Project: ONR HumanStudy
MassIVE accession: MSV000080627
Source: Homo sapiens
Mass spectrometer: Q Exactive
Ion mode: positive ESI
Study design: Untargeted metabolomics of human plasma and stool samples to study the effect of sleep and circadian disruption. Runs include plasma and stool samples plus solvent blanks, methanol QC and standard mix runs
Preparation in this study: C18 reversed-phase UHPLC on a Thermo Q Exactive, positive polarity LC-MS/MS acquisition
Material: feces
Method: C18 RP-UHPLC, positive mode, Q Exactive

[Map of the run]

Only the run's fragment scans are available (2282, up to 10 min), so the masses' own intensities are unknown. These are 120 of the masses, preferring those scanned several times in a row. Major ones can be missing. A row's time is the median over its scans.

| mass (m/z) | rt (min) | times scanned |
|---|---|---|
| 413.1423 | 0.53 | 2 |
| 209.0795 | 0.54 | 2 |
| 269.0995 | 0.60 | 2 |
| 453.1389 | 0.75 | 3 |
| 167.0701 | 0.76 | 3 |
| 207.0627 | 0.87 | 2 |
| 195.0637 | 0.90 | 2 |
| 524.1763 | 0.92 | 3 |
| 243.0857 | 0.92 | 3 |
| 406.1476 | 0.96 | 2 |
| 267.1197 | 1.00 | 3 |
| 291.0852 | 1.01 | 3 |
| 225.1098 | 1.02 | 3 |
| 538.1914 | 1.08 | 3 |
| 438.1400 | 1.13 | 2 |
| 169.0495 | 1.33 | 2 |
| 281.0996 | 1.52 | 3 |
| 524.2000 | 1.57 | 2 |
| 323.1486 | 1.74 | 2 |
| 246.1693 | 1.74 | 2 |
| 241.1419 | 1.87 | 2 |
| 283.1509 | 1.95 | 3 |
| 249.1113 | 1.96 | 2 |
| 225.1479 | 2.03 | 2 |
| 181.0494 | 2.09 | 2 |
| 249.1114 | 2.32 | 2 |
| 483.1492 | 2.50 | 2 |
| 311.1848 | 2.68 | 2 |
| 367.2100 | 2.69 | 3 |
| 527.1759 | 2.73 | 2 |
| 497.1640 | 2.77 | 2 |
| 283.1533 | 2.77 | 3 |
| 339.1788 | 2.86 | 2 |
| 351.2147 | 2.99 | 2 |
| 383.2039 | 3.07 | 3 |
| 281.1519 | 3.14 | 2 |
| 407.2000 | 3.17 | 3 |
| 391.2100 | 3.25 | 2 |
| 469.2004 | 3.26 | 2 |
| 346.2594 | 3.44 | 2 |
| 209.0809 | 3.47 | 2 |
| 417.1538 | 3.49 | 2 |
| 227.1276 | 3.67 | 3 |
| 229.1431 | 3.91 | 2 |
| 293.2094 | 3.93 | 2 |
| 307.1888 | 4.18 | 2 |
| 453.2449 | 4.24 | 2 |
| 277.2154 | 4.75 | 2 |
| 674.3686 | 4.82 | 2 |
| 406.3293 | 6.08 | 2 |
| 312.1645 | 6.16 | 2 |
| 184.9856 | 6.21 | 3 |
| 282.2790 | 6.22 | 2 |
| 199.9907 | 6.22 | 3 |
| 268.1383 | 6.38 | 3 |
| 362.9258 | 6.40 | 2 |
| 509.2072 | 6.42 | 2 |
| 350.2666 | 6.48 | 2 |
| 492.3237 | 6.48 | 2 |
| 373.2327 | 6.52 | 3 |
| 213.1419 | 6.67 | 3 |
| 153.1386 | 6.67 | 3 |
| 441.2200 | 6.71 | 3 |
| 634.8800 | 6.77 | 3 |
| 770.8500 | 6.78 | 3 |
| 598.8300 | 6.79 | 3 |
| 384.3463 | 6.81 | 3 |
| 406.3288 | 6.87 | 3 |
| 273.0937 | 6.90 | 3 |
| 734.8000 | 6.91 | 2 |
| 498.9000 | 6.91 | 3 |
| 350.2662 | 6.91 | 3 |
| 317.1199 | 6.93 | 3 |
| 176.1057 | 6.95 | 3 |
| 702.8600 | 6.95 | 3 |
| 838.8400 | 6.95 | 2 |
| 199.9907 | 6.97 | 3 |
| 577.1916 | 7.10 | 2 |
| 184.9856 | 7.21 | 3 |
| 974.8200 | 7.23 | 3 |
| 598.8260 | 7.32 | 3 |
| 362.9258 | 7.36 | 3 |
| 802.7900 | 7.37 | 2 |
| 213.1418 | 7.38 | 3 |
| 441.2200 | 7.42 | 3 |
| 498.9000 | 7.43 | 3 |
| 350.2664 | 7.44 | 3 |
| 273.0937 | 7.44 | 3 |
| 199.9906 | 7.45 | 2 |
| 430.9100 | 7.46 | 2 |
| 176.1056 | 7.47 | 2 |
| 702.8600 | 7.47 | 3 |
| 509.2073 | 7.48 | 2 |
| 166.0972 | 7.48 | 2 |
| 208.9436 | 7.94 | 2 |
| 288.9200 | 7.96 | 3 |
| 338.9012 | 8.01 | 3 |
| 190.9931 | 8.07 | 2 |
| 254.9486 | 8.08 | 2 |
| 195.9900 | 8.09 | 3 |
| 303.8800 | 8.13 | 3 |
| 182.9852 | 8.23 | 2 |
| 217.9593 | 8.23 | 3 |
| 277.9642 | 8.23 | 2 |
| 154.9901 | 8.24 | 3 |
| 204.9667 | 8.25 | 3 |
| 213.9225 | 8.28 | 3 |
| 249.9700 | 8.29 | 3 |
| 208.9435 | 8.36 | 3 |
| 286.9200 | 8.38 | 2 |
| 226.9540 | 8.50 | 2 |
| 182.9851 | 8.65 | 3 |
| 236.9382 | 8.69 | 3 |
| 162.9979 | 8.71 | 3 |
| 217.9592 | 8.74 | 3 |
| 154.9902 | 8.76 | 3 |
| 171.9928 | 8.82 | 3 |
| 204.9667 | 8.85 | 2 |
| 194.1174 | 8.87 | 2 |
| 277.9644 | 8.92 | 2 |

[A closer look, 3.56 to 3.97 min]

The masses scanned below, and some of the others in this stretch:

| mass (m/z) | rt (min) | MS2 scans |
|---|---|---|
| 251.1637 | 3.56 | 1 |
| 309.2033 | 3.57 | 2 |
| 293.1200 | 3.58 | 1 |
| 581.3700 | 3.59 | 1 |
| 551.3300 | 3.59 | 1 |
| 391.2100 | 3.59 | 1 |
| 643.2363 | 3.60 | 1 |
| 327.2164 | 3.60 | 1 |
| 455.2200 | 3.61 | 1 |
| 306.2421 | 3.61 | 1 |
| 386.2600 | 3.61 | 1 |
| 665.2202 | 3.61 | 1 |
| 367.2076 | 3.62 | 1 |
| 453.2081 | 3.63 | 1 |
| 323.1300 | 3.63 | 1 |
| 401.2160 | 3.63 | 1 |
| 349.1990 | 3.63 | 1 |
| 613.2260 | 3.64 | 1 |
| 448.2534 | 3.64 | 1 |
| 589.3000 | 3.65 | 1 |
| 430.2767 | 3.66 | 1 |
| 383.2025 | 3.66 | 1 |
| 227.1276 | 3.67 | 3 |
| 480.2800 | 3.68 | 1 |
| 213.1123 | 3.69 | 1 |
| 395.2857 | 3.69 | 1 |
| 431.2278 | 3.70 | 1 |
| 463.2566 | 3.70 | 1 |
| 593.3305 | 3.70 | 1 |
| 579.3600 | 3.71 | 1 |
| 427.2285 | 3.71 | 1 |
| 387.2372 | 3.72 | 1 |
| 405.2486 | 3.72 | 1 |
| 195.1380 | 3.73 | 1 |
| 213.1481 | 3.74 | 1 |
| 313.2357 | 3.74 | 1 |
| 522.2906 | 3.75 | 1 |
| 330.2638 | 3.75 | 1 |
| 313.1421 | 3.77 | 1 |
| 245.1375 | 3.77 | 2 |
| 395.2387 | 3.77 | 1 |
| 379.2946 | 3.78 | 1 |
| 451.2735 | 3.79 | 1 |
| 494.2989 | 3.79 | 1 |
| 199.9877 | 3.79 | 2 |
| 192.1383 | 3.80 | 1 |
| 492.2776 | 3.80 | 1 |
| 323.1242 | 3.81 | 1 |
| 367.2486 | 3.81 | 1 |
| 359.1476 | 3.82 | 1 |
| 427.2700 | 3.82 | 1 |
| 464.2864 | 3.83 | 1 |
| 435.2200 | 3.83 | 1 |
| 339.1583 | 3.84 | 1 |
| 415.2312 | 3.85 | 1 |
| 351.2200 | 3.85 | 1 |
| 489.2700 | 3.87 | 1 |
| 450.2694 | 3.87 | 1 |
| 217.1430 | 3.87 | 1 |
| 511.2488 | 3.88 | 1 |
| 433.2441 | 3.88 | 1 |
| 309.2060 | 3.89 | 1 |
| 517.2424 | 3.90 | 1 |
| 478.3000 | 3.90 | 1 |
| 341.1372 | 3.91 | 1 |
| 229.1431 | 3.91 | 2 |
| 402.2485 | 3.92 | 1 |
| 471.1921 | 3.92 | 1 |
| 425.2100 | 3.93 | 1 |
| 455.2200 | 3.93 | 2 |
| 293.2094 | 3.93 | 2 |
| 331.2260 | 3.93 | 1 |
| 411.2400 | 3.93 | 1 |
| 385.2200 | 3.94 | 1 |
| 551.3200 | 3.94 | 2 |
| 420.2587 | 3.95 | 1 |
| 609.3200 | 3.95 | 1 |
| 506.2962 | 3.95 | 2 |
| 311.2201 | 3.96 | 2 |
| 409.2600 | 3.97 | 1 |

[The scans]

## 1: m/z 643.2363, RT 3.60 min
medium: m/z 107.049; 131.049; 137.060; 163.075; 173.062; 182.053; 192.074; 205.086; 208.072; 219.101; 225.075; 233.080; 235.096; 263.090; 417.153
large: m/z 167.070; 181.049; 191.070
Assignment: Level 2: HDPP-syringaresinol | C33H38O13 | [M+H]+ | COc1cc(C(=O)C(CO)Oc2c(OC)cc(C3OCC4C(c5cc(OC)c(O)c(OC)c5)OCC34)cc2OC)cc(OC)c1O.
Assigned peaks:
- 107.049 C7H7O+
- 131.049 C9H7O+
- 137.060 C8H9O2+
- 163.075 C10H11O2+
- 167.070 C9H11O3+
- 181.049 C9H9O4+ (piece *C(=O)c1cc(OC)c(O)c(OC)c1)
- 191.070 C11H11O3+
- 205.086 C12H13O3+
- 219.101 C13H15O3+
- 225.075 C11H13O5+ (piece *C(CO)C(=O)c1cc(OC)c(O)c(OC)c1)
- 233.080 C13H13O4+
- 235.096 C13H15O4+
- 263.090 C14H15O5+
- 417.153 C22H25O8+

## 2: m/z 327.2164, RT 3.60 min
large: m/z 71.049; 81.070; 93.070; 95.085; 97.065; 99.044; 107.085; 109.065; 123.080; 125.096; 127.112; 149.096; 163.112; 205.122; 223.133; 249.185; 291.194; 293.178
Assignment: Best ion formula, uncertain: C18H31O5+. This scan alone may not settle the call.
Assigned peaks:
- 71.049 C4H7O+
- 81.070 C6H9+
- 93.070 C7H9+
- 95.085 C7H11+
- 97.065 C6H9O+
- 99.044 C5H7O2+
- 107.085 C8H11+
- 109.065 C7H9O+
- 127.112 C8H15O+
- 149.096 C10H13O+
- 163.112 C11H15O+
- 223.133 C13H19O3+
- 249.185 C16H25O2+
- 291.194 C18H27O3+

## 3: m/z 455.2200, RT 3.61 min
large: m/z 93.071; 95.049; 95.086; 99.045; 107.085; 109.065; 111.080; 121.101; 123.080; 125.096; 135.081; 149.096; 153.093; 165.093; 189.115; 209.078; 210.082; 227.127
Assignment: Fragments with one fitting formula: 121.101 C9H13+, 107.085 C8H11+, 99.045 C5H7O2+, 95.086 C7H11+, 93.071 C7H9+.

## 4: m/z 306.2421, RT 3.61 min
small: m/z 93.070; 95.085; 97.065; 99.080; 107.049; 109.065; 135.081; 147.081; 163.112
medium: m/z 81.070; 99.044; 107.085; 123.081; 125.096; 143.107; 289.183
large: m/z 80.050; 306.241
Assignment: C19H32NO2+; most likely C19H32NO2 as [M]+. No structure assigned.
Ranked candidates for C19H32NO2 [M]+:
- 14-pyridin-1-ium-1-yltetradecanoic acid, O=C(O)CCCCCCCCCCCCC[n+]1ccccc1, p=0.39
- something else, p=0.61
Assigned peaks:
- 80.050 C5H6N+
- 81.070 C6H9+
- 93.070 C7H9+
- 95.085 C7H11+
- 97.065 C6H9O+
- 99.044 C5H7O2+
- 99.080 C6H11O+
- 107.049 C7H7O+
- 107.085 C8H11+
- 109.065 C7H9O+
- 135.081 C9H11O+
- 143.107 C8H15O2+
- 147.081 C10H11O+
- 163.112 C11H15O+
- 306.241 C19H32NO2+ precursor

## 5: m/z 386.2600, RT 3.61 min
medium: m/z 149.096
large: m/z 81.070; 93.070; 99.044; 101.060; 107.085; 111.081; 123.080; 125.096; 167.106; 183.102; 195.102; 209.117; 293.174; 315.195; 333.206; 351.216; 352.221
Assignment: Fragments with one fitting formula: 107.085 C8H11+, 93.070 C7H9+, 81.070 C6H9+.

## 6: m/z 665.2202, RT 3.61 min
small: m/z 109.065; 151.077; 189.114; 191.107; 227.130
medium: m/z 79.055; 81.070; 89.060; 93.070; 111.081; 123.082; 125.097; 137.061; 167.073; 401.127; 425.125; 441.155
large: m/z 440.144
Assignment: Comes out with scan 1, and the two masses fit one molecule, C33H38O13, as [M+H]+ there and [M+Na]+ here. The ion is then C33H38NaO13+.
Ranked candidates for C33H38O13 [M+Na]+:
- HDPP-syringaresinol, COc1cc(C(=O)C(CO)Oc2c(OC)cc(C3OCC4C(c5cc(OC)c(O)c(OC)c5)OCC34)cc2OC)cc(OC)c1O (in silico), p=0.20
- something else, p=0.80
Assigned peaks:
- 79.055 C6H7+
- 81.070 C6H9+
- 89.060 C4H9O2+
- 93.070 C7H9+
- 109.065 C7H9O+
- 111.081 C7H11O+
- 191.107 C12H15O2+

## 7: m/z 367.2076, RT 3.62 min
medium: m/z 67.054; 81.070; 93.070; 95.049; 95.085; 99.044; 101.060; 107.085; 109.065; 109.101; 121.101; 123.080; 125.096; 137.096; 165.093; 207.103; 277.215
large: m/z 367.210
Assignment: Best ion formula, uncertain: C20H31O6+.
Assigned peaks:
- 67.054 C5H7+
- 81.070 C6H9+
- 93.070 C7H9+
- 95.049 C6H7O+
- 95.085 C7H11+
- 99.044 C5H7O2+
- 101.060 C5H9O2+
- 107.085 C8H11+
- 109.065 C7H9O+
- 109.101 C8H13+
- 121.101 C9H13+
- 137.096 C9H13O+
- 207.103 C12H15O3+
- 277.215 C18H29O2+
- 367.210 C20H31O6+ precursor

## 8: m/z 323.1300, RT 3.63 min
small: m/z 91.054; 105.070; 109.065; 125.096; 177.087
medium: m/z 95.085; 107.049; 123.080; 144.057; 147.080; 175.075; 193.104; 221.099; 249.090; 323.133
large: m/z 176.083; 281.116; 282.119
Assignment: Ion formula C20H19O4+; adduct and structure open.
Assigned peaks:
- 91.054 C7H7+
- 95.085 C7H11+
- 105.070 C8H9+
- 107.049 C7H7O+
- 109.065 C7H9O+
- 147.080 C10H11O+
- 175.075 C11H11O2+
- 249.090 C17H13O2+
- 281.116 C18H17O3+

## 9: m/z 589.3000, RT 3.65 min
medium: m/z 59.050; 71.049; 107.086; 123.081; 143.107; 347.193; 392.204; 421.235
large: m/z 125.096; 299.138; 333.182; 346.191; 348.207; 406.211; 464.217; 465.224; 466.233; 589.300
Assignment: C33H41N4O6+; most likely C33H40N4O6 as [M+H]+. No structure assigned. Class: Tetrapyrroles and derivatives.
Assigned peaks:
- 59.050 C3H7O+
- 71.049 C4H7O+
- 107.086 C8H11+
- 143.107 C8H15O2+
- 299.138 C17H19N2O3+
- 346.191 C22H24N3O+
- 348.207 C22H26N3O+
- 406.211 C24H28N3O3+
- 464.217 C26H30N3O5+
- 465.224 C28H33O6+
- 466.233 C26H32N3O5+
- 589.300 C33H41N4O6+ precursor

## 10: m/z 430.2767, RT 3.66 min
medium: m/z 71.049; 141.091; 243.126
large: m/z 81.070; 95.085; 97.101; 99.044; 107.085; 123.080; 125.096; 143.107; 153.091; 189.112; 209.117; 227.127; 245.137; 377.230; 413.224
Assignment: C22H40NO7+; most likely C22H36O7 as [M+NH4]+. No structure assigned.
Assigned peaks:
- 71.049 C4H7O+
- 81.070 C6H9+
- 95.085 C7H11+
- 97.101 C7H13+
- 99.044 C5H7O2+
- 107.085 C8H11+
- 141.091 C8H13O2+
- 143.107 C8H15O2+
- 153.091 C9H13O2+
- 189.112 C9H17O4+
- 209.117 C12H17O3+
- 227.127 C12H19O4+
- 245.137 C12H21O5+
- 377.230 C22H33O5+

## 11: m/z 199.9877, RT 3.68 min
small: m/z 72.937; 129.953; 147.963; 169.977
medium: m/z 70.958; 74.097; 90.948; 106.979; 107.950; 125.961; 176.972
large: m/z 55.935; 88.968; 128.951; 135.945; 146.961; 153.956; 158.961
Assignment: Reads as inorganic or metal-containing ion.

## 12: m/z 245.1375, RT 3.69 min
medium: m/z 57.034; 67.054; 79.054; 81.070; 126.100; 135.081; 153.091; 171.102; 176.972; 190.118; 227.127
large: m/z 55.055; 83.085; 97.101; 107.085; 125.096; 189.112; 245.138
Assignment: Ion formula C12H21O5+; adduct and structure open.
Assigned peaks:
- 55.055 C4H7+
- 57.034 C3H5O+
- 67.054 C5H7+
- 79.054 C6H7+
- 81.070 C6H9+
- 83.085 C6H11+
- 97.101 C7H13+
- 107.085 C8H11+
- 135.081 C9H11O+
- 153.091 C9H13O2+
- 171.102 C9H15O3+
- 189.112 C9H17O4+
- 227.127 C12H19O4+
- 245.138 C12H21O5+ precursor

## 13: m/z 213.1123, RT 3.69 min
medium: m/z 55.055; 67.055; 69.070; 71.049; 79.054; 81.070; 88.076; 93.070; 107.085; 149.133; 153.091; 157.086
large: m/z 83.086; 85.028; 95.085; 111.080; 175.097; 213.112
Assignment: Ion formula C11H17O4+; adduct and structure open.
Assigned peaks:
- 55.055 C4H7+
- 67.055 C5H7+
- 69.070 C5H9+
- 71.049 C4H7O+
- 79.054 C6H7+
- 81.070 C6H9+
- 83.086 C6H11+
- 85.028 C4H5O2+
- 93.070 C7H9+
- 95.085 C7H11+
- 107.085 C8H11+
- 111.080 C7H11O+
- 153.091 C9H13O2+
- 157.086 C8H13O3+
- 175.097 C8H15O4+
- 213.112 C11H17O4+ precursor

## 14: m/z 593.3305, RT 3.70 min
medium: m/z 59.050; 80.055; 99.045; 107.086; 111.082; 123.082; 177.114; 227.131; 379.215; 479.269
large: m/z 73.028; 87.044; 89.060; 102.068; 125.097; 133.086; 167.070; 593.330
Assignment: Best ion formula, uncertain: C33H45N4O6+. This scan alone may not settle the call.
Ranked candidates for C33H44N4O6 [M+H]+:
- CCC1=C(C)C(Cc2[nH]c(C=C3N=C(CC4NC(=O)C(C)C4CC)C(C)=C3CCC(=O)O)c(CCC(=O)O)c2C)NC1=O (in silico), p=0.10
- something else, p=0.90
Assigned peaks:
- 59.050 C3H7O+
- 73.028 C3H5O2+
- 87.044 C4H7O2+
- 99.045 C5H7O2+
- 107.086 C8H11+
- 111.082 C7H11O+
- 167.070 C9H11O3+
- 379.215 C22H27N4O2+
- 479.269 C32H35N2O2+
- 593.330 C33H45N4O6+ precursor

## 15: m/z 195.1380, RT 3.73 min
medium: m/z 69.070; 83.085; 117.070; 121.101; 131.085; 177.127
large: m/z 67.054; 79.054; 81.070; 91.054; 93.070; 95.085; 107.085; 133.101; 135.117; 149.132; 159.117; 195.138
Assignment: Ion formula C12H19O2+; adduct and structure open.
Assigned peaks:
- 67.054 C5H7+
- 69.070 C5H9+
- 79.054 C6H7+
- 81.070 C6H9+
- 83.085 C6H11+
- 91.054 C7H7+
- 93.070 C7H9+
- 95.085 C7H11+
- 107.085 C8H11+
- 117.070 C9H9+
- 121.101 C9H13+
- 131.085 C10H11+
- 133.101 C10H13+
- 135.117 C10H15+
- 149.132 C11H17+
- 159.117 C12H15+
- 177.127 C12H17O+
- 195.138 C12H19O2+ precursor

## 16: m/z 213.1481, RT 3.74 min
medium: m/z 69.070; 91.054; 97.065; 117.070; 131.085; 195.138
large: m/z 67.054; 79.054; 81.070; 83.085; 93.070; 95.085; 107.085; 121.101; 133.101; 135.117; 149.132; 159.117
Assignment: Ion formula C12H21O3+; adduct and structure open.
Assigned peaks:
- 67.054 C5H7+
- 69.070 C5H9+
- 79.054 C6H7+
- 81.070 C6H9+
- 83.085 C6H11+
- 91.054 C7H7+
- 93.070 C7H9+
- 95.085 C7H11+
- 97.065 C6H9O+
- 107.085 C8H11+
- 117.070 C9H9+
- 121.101 C9H13+
- 131.085 C10H11+
- 133.101 C10H13+
- 135.117 C10H15+
- 149.132 C11H17+
- 159.117 C12H15+
- 195.138 C12H19O2+

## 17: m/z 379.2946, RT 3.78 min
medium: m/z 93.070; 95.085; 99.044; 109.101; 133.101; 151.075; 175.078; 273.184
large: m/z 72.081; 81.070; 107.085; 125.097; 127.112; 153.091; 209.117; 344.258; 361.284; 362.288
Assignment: Best ion formula, uncertain: C22H39N2O3+.
Assigned peaks:
- 72.081 C4H10N+
- 81.070 C6H9+
- 93.070 C7H9+
- 95.085 C7H11+
- 99.044 C5H7O2+
- 107.085 C8H11+
- 109.101 C8H13+
- 127.112 C8H15O+
- 133.101 C10H13+
- 151.075 C9H11O2+
- 153.091 C9H13O2+
- 209.117 C12H17O3+
- 344.258 C22H34NO2+
- 361.284 C22H37N2O2+

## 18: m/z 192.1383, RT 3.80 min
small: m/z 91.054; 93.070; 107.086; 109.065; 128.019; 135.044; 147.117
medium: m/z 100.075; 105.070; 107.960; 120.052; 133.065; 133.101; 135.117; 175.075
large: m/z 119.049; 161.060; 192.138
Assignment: Ion formula C12H18NO+; adduct and structure open.
Assigned peaks:
- 100.075 C5H10NO+
- 105.070 C8H9+
- 119.049 C8H7O+
- 133.065 C9H9O+
- 133.101 C10H13+
- 135.117 C10H15+
- 192.138 C12H18NO+ precursor

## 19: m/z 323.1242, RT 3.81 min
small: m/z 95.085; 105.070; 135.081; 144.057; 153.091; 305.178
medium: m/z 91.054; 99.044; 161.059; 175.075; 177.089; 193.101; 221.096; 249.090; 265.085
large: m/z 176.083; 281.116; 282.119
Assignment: Ion formula C20H19O4+; adduct and structure open.
Assigned peaks:
- 91.054 C7H7+
- 95.085 C7H11+
- 99.044 C5H7O2+
- 105.070 C8H9+
- 135.081 C9H11O+
- 153.091 C9H13O2+
- 161.059 C10H9O2+
- 175.075 C11H11O2+
- 177.089 C11H13O2+
- 193.101 C15H13+
- 221.096 C16H13O+
- 249.090 C17H13O2+
- 265.085 C17H13O3+
- 281.116 C18H17O3+

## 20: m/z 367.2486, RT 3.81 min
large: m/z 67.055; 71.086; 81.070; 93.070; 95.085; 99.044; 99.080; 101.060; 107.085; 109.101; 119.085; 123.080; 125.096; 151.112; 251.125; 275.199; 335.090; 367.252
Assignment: Ion formula C21H35O5+; adduct and structure open.
Assigned peaks:
- 67.055 C5H7+
- 71.086 C5H11+
- 81.070 C6H9+
- 93.070 C7H9+
- 95.085 C7H11+
- 99.044 C5H7O2+
- 99.080 C6H11O+
- 101.060 C5H9O2+
- 107.085 C8H11+
- 109.101 C8H13+
- 119.085 C9H11+
- 151.112 C10H15O+
- 275.199 C18H27O2+

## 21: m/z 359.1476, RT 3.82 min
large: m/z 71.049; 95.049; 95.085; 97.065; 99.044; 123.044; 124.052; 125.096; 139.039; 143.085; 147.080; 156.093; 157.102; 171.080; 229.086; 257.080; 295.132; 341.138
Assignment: Ion formula C20H23O6+; adduct and structure open.
Ranked candidates for C20H24O7 [M+H-H2O]+:
- 5alpha-Hydroxytriptolide, CC(C)C12OC1C1OC13C1(OC1CC1(O)C4=C(CCC13C)C(=O)OC4)C2O, p=0.16
- something else, p=0.84
Assigned peaks:
- 71.049 C4H7O+
- 95.049 C6H7O+
- 95.085 C7H11+
- 97.065 C6H9O+
- 99.044 C5H7O2+
- 123.044 C7H7O2+
- 139.039 C7H7O3+
- 143.085 C11H11+
- 147.080 C10H11O+
- 157.102 C12H13+
- 171.080 C12H11O+
- 229.086 C14H13O3+
- 257.080 C15H13O4+
- 295.132 C19H19O3+
- 341.138 C20H21O5+

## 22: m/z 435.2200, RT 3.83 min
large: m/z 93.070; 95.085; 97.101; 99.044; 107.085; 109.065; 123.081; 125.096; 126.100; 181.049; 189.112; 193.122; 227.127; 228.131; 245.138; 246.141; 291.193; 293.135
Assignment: Fragments with one fitting formula: 107.085 C8H11+, 97.101 C7H13+, 95.085 C7H11+, 93.070 C7H9+.

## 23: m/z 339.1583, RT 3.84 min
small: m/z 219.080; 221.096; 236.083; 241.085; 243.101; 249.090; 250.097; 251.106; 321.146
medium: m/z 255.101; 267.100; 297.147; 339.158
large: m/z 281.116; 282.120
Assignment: Ion formula C21H23O4+; adduct and structure open.
Assigned peaks:
- 243.101 C15H15O3+
- 255.101 C16H15O3+
- 267.100 C17H15O3+
- 281.116 C18H17O3+
- 297.147 C19H21O3+
- 339.158 C21H23O4+ precursor

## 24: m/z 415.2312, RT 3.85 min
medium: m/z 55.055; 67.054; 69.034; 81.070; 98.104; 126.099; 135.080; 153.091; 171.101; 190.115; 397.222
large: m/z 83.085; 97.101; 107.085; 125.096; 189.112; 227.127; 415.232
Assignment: Ion formula C21H35O8+; adduct and structure open.
Assigned peaks:
- 55.055 C4H7+
- 67.054 C5H7+
- 69.034 C4H5O+
- 81.070 C6H9+
- 83.085 C6H11+
- 97.101 C7H13+
- 107.085 C8H11+
- 135.080 C9H11O+
- 153.091 C9H13O2+
- 171.101 C9H15O3+
- 189.112 C9H17O4+
- 227.127 C12H19O4+
- 397.222 C21H33O7+
- 415.232 C21H35O8+ precursor

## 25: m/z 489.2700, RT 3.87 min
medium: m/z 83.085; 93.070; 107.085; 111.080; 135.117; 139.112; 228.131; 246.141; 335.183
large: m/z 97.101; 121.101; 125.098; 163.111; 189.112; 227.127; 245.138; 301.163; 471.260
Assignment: Ion formula C24H41O10+; adduct and structure open.
Assigned peaks:
- 83.085 C6H11+
- 93.070 C7H9+
- 97.101 C7H13+
- 107.085 C8H11+
- 111.080 C7H11O+
- 121.101 C9H13+
- 135.117 C10H15+
- 139.112 C9H15O+
- 163.111 C11H15O+
- 189.112 C9H17O4+
- 227.127 C12H19O4+
- 245.138 C12H21O5+
- 301.163 C15H25O6+
- 471.260 C24H39O9+

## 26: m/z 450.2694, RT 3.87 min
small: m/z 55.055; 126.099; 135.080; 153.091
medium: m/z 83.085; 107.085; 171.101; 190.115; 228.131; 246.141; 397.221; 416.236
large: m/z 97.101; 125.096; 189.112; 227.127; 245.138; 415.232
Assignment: Best ion formula, uncertain: C21H40NO9+.
Assigned peaks:
- 55.055 C4H7+
- 83.085 C6H11+
- 97.101 C7H13+
- 107.085 C8H11+
- 135.080 C9H11O+
- 153.091 C9H13O2+
- 171.101 C9H15O3+
- 189.112 C9H17O4+
- 227.127 C12H19O4+
- 245.138 C12H21O5+
- 397.221 C21H33O7+
- 415.232 C21H35O8+

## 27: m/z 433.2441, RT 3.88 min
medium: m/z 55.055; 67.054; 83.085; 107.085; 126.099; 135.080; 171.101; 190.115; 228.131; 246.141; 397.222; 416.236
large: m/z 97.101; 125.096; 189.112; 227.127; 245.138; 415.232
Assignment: Best ion formula, uncertain: C21H37O9+.
Assigned peaks:
- 55.055 C4H7+
- 67.054 C5H7+
- 83.085 C6H11+
- 97.101 C7H13+
- 107.085 C8H11+
- 135.080 C9H11O+
- 171.101 C9H15O3+
- 189.112 C9H17O4+
- 227.127 C12H19O4+
- 245.138 C12H21O5+
- 397.222 C21H33O7+
- 415.232 C21H35O8+

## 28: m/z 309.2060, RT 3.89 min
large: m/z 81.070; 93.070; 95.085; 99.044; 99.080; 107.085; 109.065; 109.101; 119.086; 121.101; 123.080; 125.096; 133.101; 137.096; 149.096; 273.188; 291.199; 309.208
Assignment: Ion formula C18H29O4+; adduct and structure open.
Assigned peaks:
- 81.070 C6H9+
- 93.070 C7H9+
- 95.085 C7H11+
- 99.044 C5H7O2+
- 99.080 C6H11O+
- 107.085 C8H11+
- 109.065 C7H9O+
- 109.101 C8H13+
- 119.086 C9H11+
- 121.101 C9H13+
- 133.101 C10H13+
- 137.096 C9H13O+
- 149.096 C10H13O+
- 309.208 C18H29O4+ precursor

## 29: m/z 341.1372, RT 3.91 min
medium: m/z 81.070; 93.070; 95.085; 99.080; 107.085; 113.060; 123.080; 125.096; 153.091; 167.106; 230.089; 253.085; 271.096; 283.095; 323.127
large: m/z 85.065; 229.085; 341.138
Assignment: Ion formula C20H21O5+; adduct and structure open.
Assigned peaks:
- 81.070 C6H9+
- 85.065 C5H9O+
- 93.070 C7H9+
- 95.085 C7H11+
- 99.080 C6H11O+
- 107.085 C8H11+
- 113.060 C6H9O2+
- 153.091 C9H13O2+
- 167.106 C10H15O2+
- 229.085 C14H13O3+
- 253.085 C16H13O3+
- 271.096 C16H15O4+
- 283.095 C17H15O4+
- 323.127 C20H19O4+
- 341.138 C20H21O5+ precursor

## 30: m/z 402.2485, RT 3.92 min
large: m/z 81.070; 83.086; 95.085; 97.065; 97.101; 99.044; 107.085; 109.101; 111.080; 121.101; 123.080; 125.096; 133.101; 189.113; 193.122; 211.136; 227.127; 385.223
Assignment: Best ion formula, uncertain: C20H36NO7+. This ion alone may not settle the call.
Assigned peaks:
- 81.070 C6H9+
- 83.086 C6H11+
- 95.085 C7H11+
- 97.065 C6H9O+
- 97.101 C7H13+
- 99.044 C5H7O2+
- 107.085 C8H11+
- 109.101 C8H13+
- 111.080 C7H11O+
- 121.101 C9H13+
- 133.101 C10H13+
- 189.113 C9H17O4+
- 193.122 C12H17O2+
- 227.127 C12H19O4+
- 385.223 C20H33O7+

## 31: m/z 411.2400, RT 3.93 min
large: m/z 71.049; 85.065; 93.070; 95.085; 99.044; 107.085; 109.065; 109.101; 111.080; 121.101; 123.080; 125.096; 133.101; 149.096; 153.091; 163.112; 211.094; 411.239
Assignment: Ion formula C22H35O7+; adduct and structure open.
Assigned peaks:
- 71.049 C4H7O+
- 85.065 C5H9O+
- 93.070 C7H9+
- 95.085 C7H11+
- 99.044 C5H7O2+
- 107.085 C8H11+
- 109.065 C7H9O+
- 109.101 C8H13+
- 111.080 C7H11O+
- 121.101 C9H13+
- 133.101 C10H13+
- 149.096 C10H13O+
- 153.091 C9H13O2+
- 163.112 C11H15O+
- 411.239 C22H35O7+ precursor

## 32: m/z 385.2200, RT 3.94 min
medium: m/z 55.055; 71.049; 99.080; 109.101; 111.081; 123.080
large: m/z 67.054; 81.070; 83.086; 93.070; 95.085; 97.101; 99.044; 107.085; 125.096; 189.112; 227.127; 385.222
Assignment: Ion formula C20H33O7+; adduct and structure open. This ion alone may not settle the call.
Assigned peaks:
- 55.055 C4H7+
- 67.054 C5H7+
- 71.049 C4H7O+
- 81.070 C6H9+
- 83.086 C6H11+
- 93.070 C7H9+
- 95.085 C7H11+
- 97.101 C7H13+
- 99.044 C5H7O2+
- 99.080 C6H11O+
- 107.085 C8H11+
- 109.101 C8H13+
- 111.081 C7H11O+
- 189.112 C9H17O4+
- 227.127 C12H19O4+
- 385.222 C20H33O7+ precursor

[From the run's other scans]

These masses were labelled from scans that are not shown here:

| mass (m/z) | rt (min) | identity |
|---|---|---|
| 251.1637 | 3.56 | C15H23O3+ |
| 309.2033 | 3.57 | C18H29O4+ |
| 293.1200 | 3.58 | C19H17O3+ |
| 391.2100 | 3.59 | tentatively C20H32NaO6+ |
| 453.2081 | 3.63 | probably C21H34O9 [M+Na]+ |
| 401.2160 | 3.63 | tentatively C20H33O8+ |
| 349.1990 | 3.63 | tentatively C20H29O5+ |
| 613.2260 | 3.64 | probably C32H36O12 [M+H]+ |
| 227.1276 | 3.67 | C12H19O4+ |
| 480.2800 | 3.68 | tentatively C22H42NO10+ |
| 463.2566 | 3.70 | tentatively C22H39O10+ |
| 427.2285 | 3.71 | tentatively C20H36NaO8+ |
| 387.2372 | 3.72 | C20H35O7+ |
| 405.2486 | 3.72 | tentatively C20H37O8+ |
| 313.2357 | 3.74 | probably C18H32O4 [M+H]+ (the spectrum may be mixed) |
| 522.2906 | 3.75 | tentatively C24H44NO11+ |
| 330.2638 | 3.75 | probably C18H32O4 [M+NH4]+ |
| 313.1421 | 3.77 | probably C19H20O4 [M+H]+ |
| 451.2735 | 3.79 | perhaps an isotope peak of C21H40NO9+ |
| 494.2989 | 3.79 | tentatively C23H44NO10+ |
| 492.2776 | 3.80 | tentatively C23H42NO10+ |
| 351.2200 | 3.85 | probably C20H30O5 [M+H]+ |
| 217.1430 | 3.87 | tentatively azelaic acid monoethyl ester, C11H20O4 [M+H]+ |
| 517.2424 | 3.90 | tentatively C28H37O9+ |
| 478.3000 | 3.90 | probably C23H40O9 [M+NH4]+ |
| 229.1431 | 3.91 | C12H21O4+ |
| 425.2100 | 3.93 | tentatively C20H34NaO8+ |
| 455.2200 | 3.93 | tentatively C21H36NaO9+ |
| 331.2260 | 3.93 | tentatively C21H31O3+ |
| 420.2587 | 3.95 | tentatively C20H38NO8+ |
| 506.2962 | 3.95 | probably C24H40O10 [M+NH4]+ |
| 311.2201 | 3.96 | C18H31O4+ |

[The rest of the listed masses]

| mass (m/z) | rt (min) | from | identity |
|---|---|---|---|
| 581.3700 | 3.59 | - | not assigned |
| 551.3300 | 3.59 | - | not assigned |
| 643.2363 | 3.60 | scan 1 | putatively HDPP-syringaresinol, C33H38O13 [M+H]+ |
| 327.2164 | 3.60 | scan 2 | tentatively C18H31O5+ |
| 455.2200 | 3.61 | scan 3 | not assigned |
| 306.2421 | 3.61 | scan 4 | probably C19H32NO2 [M]+ |
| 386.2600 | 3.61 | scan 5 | not assigned |
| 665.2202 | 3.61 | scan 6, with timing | probably [M+Na]+ of the molecule that gives 643.2363 (putatively HDPP-syringaresinol) |
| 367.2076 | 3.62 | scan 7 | tentatively C20H31O6+ |
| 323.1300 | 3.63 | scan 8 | C20H19O4+ |
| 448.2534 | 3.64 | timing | probably [M+NH4]+ of the molecule that gives 453.2081 (C21H34O9) |
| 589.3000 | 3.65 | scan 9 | probably C33H40N4O6 [M+H]+ |
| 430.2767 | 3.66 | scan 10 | probably C22H36O7 [M+NH4]+ |
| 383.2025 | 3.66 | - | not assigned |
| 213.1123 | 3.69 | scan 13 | C11H17O4+ |
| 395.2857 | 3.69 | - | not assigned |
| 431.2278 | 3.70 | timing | probably [M+H]+ of the molecule that gives 453.2081 (C21H34O9) |
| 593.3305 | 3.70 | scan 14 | tentatively C33H45N4O6+ |
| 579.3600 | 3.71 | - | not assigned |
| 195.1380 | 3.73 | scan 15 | C12H19O2+ |
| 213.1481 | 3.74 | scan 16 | C12H21O3+ |
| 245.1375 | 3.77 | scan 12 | C12H21O5+ |
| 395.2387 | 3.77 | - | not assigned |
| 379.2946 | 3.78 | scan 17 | tentatively C22H39N2O3+ |
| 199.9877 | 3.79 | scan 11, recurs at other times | probably an inorganic or metal-containing ion (perhaps background, or a peak's tail) |
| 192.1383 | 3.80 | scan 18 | C12H18NO+ |
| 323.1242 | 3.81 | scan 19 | C20H19O4+ |
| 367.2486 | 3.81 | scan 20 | C21H35O5+ |
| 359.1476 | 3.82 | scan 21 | C20H23O6+ |
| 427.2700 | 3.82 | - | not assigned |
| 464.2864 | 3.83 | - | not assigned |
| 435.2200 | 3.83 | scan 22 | not assigned |
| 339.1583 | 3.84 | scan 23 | C21H23O4+ |
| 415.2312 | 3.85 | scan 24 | C21H35O8+ |
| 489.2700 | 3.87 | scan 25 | C24H41O10+ |
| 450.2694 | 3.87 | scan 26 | tentatively C21H40NO9+ |
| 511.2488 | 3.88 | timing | probably [M+Na]+ of the molecule that gives 506.2962 (C24H40O10) |
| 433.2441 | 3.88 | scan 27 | tentatively C21H37O9+ |
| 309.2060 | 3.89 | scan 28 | C18H29O4+ |
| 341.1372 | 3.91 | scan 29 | C20H21O5+ |
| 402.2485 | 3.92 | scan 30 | tentatively C20H36NO7+ |
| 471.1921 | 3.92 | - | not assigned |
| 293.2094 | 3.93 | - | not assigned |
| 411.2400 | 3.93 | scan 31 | C22H35O7+ |
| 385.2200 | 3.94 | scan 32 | probably C20H33O7+ |
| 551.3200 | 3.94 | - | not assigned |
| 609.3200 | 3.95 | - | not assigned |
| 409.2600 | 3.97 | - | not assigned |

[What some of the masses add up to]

- At 3.60 min, 2 masses probably come from one molecule, putatively HDPP-syringaresinol (C33H38O13): 643.2363 [M+H]+ and 665.2202 [M+Na]+.
- At 3.63 min, 3 masses probably come from one molecule, C21H34O9: 453.2081 [M+Na]+, 431.2278 [M+H]+ and 448.2534 [M+NH4]+.
- At 3.95 min, 2 masses probably come from one molecule, C24H40O10: 506.2962 [M+NH4]+ and 511.2488 [M+Na]+.